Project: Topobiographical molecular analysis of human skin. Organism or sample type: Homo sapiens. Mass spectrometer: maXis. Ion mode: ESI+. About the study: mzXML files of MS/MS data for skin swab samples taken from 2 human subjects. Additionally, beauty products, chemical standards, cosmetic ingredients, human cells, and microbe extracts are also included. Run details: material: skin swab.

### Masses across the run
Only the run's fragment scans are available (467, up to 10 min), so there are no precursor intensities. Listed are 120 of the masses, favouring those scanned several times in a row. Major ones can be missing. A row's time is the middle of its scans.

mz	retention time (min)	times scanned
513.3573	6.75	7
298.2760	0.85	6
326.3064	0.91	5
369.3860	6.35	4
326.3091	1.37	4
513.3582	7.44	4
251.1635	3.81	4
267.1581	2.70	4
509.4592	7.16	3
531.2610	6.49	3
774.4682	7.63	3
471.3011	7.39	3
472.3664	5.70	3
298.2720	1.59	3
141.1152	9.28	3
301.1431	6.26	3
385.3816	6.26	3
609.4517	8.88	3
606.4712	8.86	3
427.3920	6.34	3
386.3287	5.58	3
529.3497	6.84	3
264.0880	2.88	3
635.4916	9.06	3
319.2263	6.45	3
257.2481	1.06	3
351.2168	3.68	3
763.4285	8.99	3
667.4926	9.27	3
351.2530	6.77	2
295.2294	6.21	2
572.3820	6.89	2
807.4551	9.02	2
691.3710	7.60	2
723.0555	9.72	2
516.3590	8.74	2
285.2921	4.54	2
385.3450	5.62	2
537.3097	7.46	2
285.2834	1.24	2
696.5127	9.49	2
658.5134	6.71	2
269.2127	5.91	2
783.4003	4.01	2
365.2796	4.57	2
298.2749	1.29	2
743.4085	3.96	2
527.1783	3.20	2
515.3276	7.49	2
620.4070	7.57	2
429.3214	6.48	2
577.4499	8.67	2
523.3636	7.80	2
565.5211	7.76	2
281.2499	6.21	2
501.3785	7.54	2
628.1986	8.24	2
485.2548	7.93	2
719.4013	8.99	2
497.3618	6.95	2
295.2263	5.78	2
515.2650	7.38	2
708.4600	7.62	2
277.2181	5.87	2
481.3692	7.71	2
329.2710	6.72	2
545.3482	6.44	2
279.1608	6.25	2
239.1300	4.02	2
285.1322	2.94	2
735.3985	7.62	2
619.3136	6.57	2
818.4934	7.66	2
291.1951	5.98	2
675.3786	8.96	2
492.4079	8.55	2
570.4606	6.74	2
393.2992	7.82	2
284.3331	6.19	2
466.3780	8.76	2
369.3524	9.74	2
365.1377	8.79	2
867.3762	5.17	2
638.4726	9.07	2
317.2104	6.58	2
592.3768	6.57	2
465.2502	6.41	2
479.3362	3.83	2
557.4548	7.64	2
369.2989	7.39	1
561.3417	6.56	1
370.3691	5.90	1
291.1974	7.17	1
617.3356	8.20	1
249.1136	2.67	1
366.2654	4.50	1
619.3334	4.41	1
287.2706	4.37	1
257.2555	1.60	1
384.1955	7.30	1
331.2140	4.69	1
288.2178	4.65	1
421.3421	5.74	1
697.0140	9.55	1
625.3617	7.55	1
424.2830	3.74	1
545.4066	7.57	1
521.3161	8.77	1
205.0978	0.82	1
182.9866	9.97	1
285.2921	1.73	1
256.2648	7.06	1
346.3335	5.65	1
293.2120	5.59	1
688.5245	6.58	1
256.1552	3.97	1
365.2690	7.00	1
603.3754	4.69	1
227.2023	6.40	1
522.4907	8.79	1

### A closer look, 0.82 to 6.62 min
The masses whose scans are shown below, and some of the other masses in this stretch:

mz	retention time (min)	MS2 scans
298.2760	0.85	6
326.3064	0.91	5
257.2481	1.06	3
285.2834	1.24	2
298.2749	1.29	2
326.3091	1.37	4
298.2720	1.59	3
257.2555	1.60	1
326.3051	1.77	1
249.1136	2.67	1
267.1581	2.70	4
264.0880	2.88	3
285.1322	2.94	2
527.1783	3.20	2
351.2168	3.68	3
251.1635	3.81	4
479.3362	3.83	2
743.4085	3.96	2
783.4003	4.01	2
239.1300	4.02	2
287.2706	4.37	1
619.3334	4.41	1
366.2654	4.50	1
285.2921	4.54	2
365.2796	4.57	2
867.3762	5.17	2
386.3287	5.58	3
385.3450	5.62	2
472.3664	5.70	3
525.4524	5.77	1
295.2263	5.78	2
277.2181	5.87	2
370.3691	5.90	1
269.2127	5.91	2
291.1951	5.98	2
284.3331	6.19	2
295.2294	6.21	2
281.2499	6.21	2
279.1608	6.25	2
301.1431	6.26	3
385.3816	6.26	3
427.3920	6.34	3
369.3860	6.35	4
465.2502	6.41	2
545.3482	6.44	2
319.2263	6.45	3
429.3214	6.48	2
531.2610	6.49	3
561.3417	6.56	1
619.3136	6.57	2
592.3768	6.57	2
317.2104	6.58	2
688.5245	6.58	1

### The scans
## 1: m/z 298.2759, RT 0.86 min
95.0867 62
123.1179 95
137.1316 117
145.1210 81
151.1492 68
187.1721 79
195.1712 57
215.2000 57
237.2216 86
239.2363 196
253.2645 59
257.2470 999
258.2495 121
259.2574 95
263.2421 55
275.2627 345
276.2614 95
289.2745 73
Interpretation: Best ion formula, uncertain: C18H36NO2+.
Peak formulas, by exact mass: 95.0867: C7H11+; 123.1179: C9H15+; 137.1316: C10H17+; 145.1210: C8H17O2+; 195.1712: C13H23O+; 215.2000: C13H27O2+ (loss of C5H9N); 237.2216: C16H29O+ (loss of C2H7NO); 239.2363: C16H31O+ (loss of C2H5NO); 257.2470: C16H33O2+ (loss of C2H3N)

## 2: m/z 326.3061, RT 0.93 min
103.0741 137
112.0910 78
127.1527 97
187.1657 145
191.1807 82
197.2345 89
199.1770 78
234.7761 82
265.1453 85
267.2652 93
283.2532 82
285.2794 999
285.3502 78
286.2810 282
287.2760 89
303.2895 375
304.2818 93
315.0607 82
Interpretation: Best ion formula, uncertain: C20H40NO2+.
Peak formulas, by exact mass: 103.0741: C5H11O2+; 267.2652: C18H35O+ (loss of C2H5NO); 285.2794: C18H37O2+ (loss of C2H3N)

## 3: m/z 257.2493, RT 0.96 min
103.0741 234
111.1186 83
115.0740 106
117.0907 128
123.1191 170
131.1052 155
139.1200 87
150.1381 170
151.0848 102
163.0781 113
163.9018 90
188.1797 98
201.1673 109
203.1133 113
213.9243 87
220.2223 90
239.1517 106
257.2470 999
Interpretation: Best ion formula, uncertain: C16H33O2+. A better scan would help confirm this.

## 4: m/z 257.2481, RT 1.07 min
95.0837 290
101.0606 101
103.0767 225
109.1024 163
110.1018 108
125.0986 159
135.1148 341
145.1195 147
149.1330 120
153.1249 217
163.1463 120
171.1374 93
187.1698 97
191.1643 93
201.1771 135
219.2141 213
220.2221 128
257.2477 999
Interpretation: Best ion formula, uncertain: C16H33O2+.

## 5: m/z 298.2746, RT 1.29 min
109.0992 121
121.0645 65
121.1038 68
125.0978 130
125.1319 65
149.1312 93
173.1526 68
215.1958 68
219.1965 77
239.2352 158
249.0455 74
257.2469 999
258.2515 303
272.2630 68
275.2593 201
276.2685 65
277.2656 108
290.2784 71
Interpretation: Best ion formula, uncertain: C18H36NO2+.
Peak formulas, by exact mass: 109.0992: C8H13+; 121.0645: C8H9O+; 125.1319: C9H17+; 149.1312: C11H17+; 173.1526: C10H21O2+; 239.2352: C16H31O+ (loss of C2H5NO); 257.2469: C16H33O2+ (loss of C2H3N)

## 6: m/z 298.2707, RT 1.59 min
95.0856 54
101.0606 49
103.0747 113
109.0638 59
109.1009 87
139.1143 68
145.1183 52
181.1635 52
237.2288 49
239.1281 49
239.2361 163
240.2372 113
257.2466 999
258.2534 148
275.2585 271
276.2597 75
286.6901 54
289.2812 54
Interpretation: Best ion formula, uncertain: C18H36NO2+. A better scan would help confirm this.
Peak formulas, by exact mass: 95.0856: C7H11+; 101.0606: C5H9O2+; 103.0747: C5H11O2+; 109.0638: C7H9O+; 109.1009: C8H13+; 239.2361: C16H31O+ (loss of C2H5NO); 257.2466: C16H33O2+ (loss of C2H3N)

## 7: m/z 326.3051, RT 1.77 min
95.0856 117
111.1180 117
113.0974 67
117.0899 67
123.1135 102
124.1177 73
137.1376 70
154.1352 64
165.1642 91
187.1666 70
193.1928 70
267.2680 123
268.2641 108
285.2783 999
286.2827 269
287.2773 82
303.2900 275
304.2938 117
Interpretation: Best ion formula, uncertain: C20H40NO2+. A better scan would help confirm this.
Structure candidates for C20H36O2 [M+NH4]+, most likely first: 0.16 Sclareol, C=CC(C)(O)CCC1C(C)(O)CCC2C(C)(C)CCCC21C; 0.84 none of these
Peak formulas, by exact mass: 95.0856: C7H11+; 111.1180: C8H15+; 113.0974: C7H13O+; 117.0899: C6H13O2+; 165.1642: C12H21+; 187.1666: C11H23O2+; 193.1928: C14H25+; 267.2680: C18H35O+ (loss of C2H5NO); 268.2641: C17H34NO+ (loss of C3H6O); 285.2783: C18H37O2+ (loss of C2H3N)

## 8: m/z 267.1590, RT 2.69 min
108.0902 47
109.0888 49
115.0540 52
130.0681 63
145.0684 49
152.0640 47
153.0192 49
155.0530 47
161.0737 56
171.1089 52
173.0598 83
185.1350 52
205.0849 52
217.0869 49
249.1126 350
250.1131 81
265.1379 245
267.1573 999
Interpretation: Best ion formula, uncertain: C15H23O4+. A better scan would help confirm this.

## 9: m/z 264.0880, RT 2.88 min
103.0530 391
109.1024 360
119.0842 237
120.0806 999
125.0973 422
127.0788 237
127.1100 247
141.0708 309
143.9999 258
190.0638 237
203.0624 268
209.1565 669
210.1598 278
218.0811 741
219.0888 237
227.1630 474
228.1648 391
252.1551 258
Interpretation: Best ion formula, uncertain: C13H14NO5+. A better scan would help confirm this. Much of the strong signal is not assigned to this ion.

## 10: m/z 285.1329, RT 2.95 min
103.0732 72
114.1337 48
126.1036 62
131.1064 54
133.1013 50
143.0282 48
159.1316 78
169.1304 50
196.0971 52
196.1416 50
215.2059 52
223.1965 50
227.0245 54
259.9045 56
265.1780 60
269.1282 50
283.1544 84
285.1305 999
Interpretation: Best ion formula, uncertain: C12H22NaO6+. This ion alone may not settle the call.

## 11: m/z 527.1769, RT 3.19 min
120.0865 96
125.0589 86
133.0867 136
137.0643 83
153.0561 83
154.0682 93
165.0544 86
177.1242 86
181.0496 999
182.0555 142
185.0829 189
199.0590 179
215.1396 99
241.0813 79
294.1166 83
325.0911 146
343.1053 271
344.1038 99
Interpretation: Likely formula C24H30O13 ([M+H]+, ion C24H31O13+).
Structure candidates for C24H30O13 [M+H]+, most likely first: 0.31 COc1cc(C(=O)OCC2OC(Oc3cc(OC)c(OC)c(OC)c3)C(O)C(O)C2O)cc(OC)c1O; 0.04 COc1cc(OC)c(OC2OC(COC(=O)c3cc(OC)c(O)c(OC)c3)C(O)C(O)C2O)c(OC)c1 (in silico); 0.65 none of these
Peak formulas, by exact mass: 125.0589: C7H9O2+; 133.0867: C6H13O3+; 165.0544: C9H9O3+; 181.0496: C9H9O4+; 199.0590: C9H11O5+; 215.1396: C15H19O+; 325.0911: C15H17O8+

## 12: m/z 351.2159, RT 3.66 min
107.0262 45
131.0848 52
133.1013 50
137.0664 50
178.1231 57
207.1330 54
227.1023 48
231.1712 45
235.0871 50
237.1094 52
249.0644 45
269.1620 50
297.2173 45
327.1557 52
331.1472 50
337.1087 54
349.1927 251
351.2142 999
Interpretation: Best ion formula, uncertain: C18H32NaO5+. This ion alone may not settle the call.

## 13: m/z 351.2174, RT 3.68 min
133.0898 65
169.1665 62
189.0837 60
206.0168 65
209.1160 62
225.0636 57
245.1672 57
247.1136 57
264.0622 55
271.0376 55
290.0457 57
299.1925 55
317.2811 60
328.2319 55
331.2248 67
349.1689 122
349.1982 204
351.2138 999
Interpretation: Best ion formula, uncertain: C18H32NaO5+. This ion alone may not settle the call.

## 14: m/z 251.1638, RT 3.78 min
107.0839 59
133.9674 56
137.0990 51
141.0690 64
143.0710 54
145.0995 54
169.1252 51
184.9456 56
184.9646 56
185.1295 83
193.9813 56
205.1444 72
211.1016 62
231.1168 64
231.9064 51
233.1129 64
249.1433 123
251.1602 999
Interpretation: Best ion formula, uncertain: C15H23O3+. A better scan would help confirm this.

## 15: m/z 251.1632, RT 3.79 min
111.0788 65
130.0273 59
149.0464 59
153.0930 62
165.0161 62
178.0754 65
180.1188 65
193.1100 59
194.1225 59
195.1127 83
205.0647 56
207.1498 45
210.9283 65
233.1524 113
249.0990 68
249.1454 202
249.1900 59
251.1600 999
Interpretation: Best ion formula, uncertain: C15H23O3+. A better scan would help confirm this.

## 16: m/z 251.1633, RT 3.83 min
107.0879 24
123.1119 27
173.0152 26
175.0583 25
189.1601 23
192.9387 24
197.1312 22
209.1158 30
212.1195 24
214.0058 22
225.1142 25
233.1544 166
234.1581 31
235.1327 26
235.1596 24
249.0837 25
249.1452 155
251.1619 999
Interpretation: Best ion formula, uncertain: C15H23O3+. A better scan would help confirm this.

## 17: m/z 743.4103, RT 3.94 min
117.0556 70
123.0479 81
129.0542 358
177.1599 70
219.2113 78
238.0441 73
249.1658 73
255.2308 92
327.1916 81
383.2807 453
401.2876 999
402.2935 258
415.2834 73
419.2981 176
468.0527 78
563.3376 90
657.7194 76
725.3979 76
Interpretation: Best ion formula, uncertain: C34H63O17+.
Structure candidates for C34H62O17 [M+H]+, most likely first: 0.12 CCCCCCCCCCCCCCCC(=O)OCC1OC(OC2C(CO)OC(OC3C(CO)OC(O)C(O)C3O)C(O)C2O)C(O)C(O)C1O; 0.04 CCCCCCCCCCCCCCCC(=O)OCC1OC(OCC2OC(OC3(CO)OC(CO)C(O)C3O)C(O)C(O)C2O)C(O)C(O)C1O; 0.03 CCCCCCCCCCCCCCCC(=O)OCC1OC(O)C(O)C(O)C1OC1OC(CO)C(OC2OC(CO)C(O)C(O)C2O)C(O)C1O; 0.81 none of these
Peak formulas, by exact mass: 117.0556: C5H9O3+; 129.0542: C6H9O3+; 219.2113: C16H27+; 249.1658: C12H25O5+; 255.2308: C16H31O2+; 327.1916: C21H27O3+; 383.2807: C22H39O5+; 401.2876: C22H41O6+; 419.2981: C22H43O7+; 563.3376: C28H51O11+; 725.3979: C34H61O16+ (loss of H2O)

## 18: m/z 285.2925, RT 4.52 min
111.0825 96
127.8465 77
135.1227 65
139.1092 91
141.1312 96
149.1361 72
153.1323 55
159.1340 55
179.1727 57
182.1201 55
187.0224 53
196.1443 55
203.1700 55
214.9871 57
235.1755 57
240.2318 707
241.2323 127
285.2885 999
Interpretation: Best ion formula, uncertain: C17H37N2O+. A better scan would help confirm this.
Structure candidates for C17H36N2O [M+H]+, most likely first: 0.09 N-[2-(dimethylamino)ethyl]tridecanamide, CCCCCCCCCCCCC(=O)NCCN(C)C; 0.08 N-[3-(Dimethylamino)propyl]dodecanamide, CCCCCCCCCCCC(=O)NCCCN(C)C; 0.04 N-[3-(ethylamino)propyl]dodecanamide, CCCCCCCCCCCC(=O)NCCCNCC; 0.79 none of these
Peak formulas, by exact mass: 139.1092: C9H15O+; 240.2318: C15H30NO+ (loss of C2H7N); 285.2885: precursor

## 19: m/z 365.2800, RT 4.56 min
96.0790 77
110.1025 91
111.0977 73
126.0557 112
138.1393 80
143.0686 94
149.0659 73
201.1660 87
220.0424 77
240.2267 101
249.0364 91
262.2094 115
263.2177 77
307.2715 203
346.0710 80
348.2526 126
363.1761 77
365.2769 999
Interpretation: Best ion formula, uncertain: C19H38N2NaO3+. A better scan would help confirm this.

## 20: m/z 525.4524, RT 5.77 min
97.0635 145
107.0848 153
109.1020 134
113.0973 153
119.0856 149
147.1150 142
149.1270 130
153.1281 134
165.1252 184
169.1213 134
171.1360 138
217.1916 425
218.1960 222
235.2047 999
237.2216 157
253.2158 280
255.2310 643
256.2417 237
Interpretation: Best ion formula, uncertain: C32H61O5+.
Peak formulas, by exact mass: 97.0635: C6H9O+; 107.0848: C8H11+; 109.1020: C8H13+; 113.0973: C7H13O+; 119.0856: C9H11+; 147.1150: C11H15+; 153.1281: C10H17O+; 165.1252: C11H17O+; 169.1213: C10H17O2+; 171.1360: C10H19O2+; 217.1916: C16H25+; 235.2047: C16H27O+; 237.2216: C16H29O+; 253.2158: C16H29O2+; 255.2310: C16H31O2+

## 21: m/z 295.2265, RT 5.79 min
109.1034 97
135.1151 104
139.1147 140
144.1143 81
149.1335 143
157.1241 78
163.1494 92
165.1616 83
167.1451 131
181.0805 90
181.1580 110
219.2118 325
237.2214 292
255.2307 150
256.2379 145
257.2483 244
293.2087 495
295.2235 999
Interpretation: Best ion formula, uncertain: C18H31O3+.

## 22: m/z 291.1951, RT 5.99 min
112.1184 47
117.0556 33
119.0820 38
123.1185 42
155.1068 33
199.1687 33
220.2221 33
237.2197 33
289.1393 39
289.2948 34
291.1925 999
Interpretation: The ion is C16H28NaO3+. This ion alone may not settle the call.

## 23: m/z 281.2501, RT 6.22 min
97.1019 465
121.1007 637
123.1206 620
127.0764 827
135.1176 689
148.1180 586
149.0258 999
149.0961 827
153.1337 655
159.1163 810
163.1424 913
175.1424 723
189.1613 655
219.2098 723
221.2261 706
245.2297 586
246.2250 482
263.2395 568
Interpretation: Best ion formula, uncertain: C18H33O2+. Much of the strong signal is not assigned to this ion.

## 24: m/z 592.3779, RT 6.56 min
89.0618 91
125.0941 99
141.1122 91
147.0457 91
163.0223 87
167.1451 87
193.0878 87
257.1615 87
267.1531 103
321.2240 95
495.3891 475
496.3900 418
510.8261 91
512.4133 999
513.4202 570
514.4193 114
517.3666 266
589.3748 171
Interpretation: Best ion formula, uncertain: C26H58NO11S+. A better scan would help confirm this.

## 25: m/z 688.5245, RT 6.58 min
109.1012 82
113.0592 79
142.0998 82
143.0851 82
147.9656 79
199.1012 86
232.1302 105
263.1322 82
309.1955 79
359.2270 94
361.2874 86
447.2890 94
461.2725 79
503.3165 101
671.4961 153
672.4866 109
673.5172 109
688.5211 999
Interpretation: Best ion formula, uncertain: C34H74NO12+. A better scan would help confirm this.
Peak formulas, by exact mass: 109.1012: C8H13+; 113.0592: C6H9O2+; 143.0851: C11H11+; 232.1302: C14H18NO2+; 361.2874: C27H37+; 671.4961: C34H71O12+ (loss of NH3); 672.4866: C33H70NO12+ (loss of CH4); 688.5211: precursor

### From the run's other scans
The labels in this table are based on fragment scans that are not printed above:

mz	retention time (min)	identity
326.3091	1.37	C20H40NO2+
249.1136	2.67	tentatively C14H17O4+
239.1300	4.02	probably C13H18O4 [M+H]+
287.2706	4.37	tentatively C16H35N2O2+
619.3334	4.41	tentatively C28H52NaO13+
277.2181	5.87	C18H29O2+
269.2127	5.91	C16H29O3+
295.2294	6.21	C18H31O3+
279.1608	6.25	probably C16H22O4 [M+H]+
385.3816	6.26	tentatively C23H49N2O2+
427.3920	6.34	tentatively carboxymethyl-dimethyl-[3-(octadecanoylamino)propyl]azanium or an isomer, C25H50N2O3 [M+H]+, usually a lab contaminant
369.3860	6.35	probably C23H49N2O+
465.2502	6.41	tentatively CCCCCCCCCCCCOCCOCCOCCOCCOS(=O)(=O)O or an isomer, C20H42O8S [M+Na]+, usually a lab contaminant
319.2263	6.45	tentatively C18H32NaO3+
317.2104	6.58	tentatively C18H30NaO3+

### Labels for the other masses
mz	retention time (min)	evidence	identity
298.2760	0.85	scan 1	tentatively C18H36NO2+
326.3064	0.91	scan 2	tentatively C20H40NO2+
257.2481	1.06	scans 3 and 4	tentatively C16H33O2+
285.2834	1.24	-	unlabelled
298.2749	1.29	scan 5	tentatively C18H36NO2+
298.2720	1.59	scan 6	tentatively C18H36NO2+
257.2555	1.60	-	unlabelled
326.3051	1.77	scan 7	tentatively C20H40NO2+
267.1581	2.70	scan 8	tentatively C15H23O4+
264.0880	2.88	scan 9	tentatively C13H14NO5+ (the spectrum may be mixed)
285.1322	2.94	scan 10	tentatively C12H22NaO6+
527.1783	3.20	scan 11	probably C24H30O13 [M+H]+
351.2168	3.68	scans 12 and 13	tentatively C18H32NaO5+
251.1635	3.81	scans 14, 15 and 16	tentatively C15H23O3+
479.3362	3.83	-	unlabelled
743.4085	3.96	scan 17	tentatively C34H63O17+
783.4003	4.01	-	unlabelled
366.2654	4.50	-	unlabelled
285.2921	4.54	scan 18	tentatively C17H37N2O+
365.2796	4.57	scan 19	tentatively C19H38N2NaO3+
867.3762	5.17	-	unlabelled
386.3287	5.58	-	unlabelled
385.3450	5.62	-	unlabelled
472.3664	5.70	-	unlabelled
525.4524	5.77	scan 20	tentatively C32H61O5+
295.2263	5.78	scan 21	tentatively C18H31O3+
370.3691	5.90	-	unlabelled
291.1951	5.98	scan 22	probably C16H28NaO3+
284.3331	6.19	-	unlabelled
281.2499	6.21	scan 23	tentatively C18H33O2+ (the spectrum may be mixed)
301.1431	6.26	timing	probably [M+Na]+ of the molecule that gives 279.1608 (C16H22O4)
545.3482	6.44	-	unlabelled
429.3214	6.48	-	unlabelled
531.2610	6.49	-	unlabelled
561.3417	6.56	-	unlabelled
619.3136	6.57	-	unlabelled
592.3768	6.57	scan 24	tentatively C26H58NO11S+
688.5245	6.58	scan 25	tentatively C34H74NO12+

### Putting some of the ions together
- At 6.25 min, 2 masses probably come from one molecule, C16H22O4: 279.1608 [M+H]+ and 301.1431 [M+Na]+.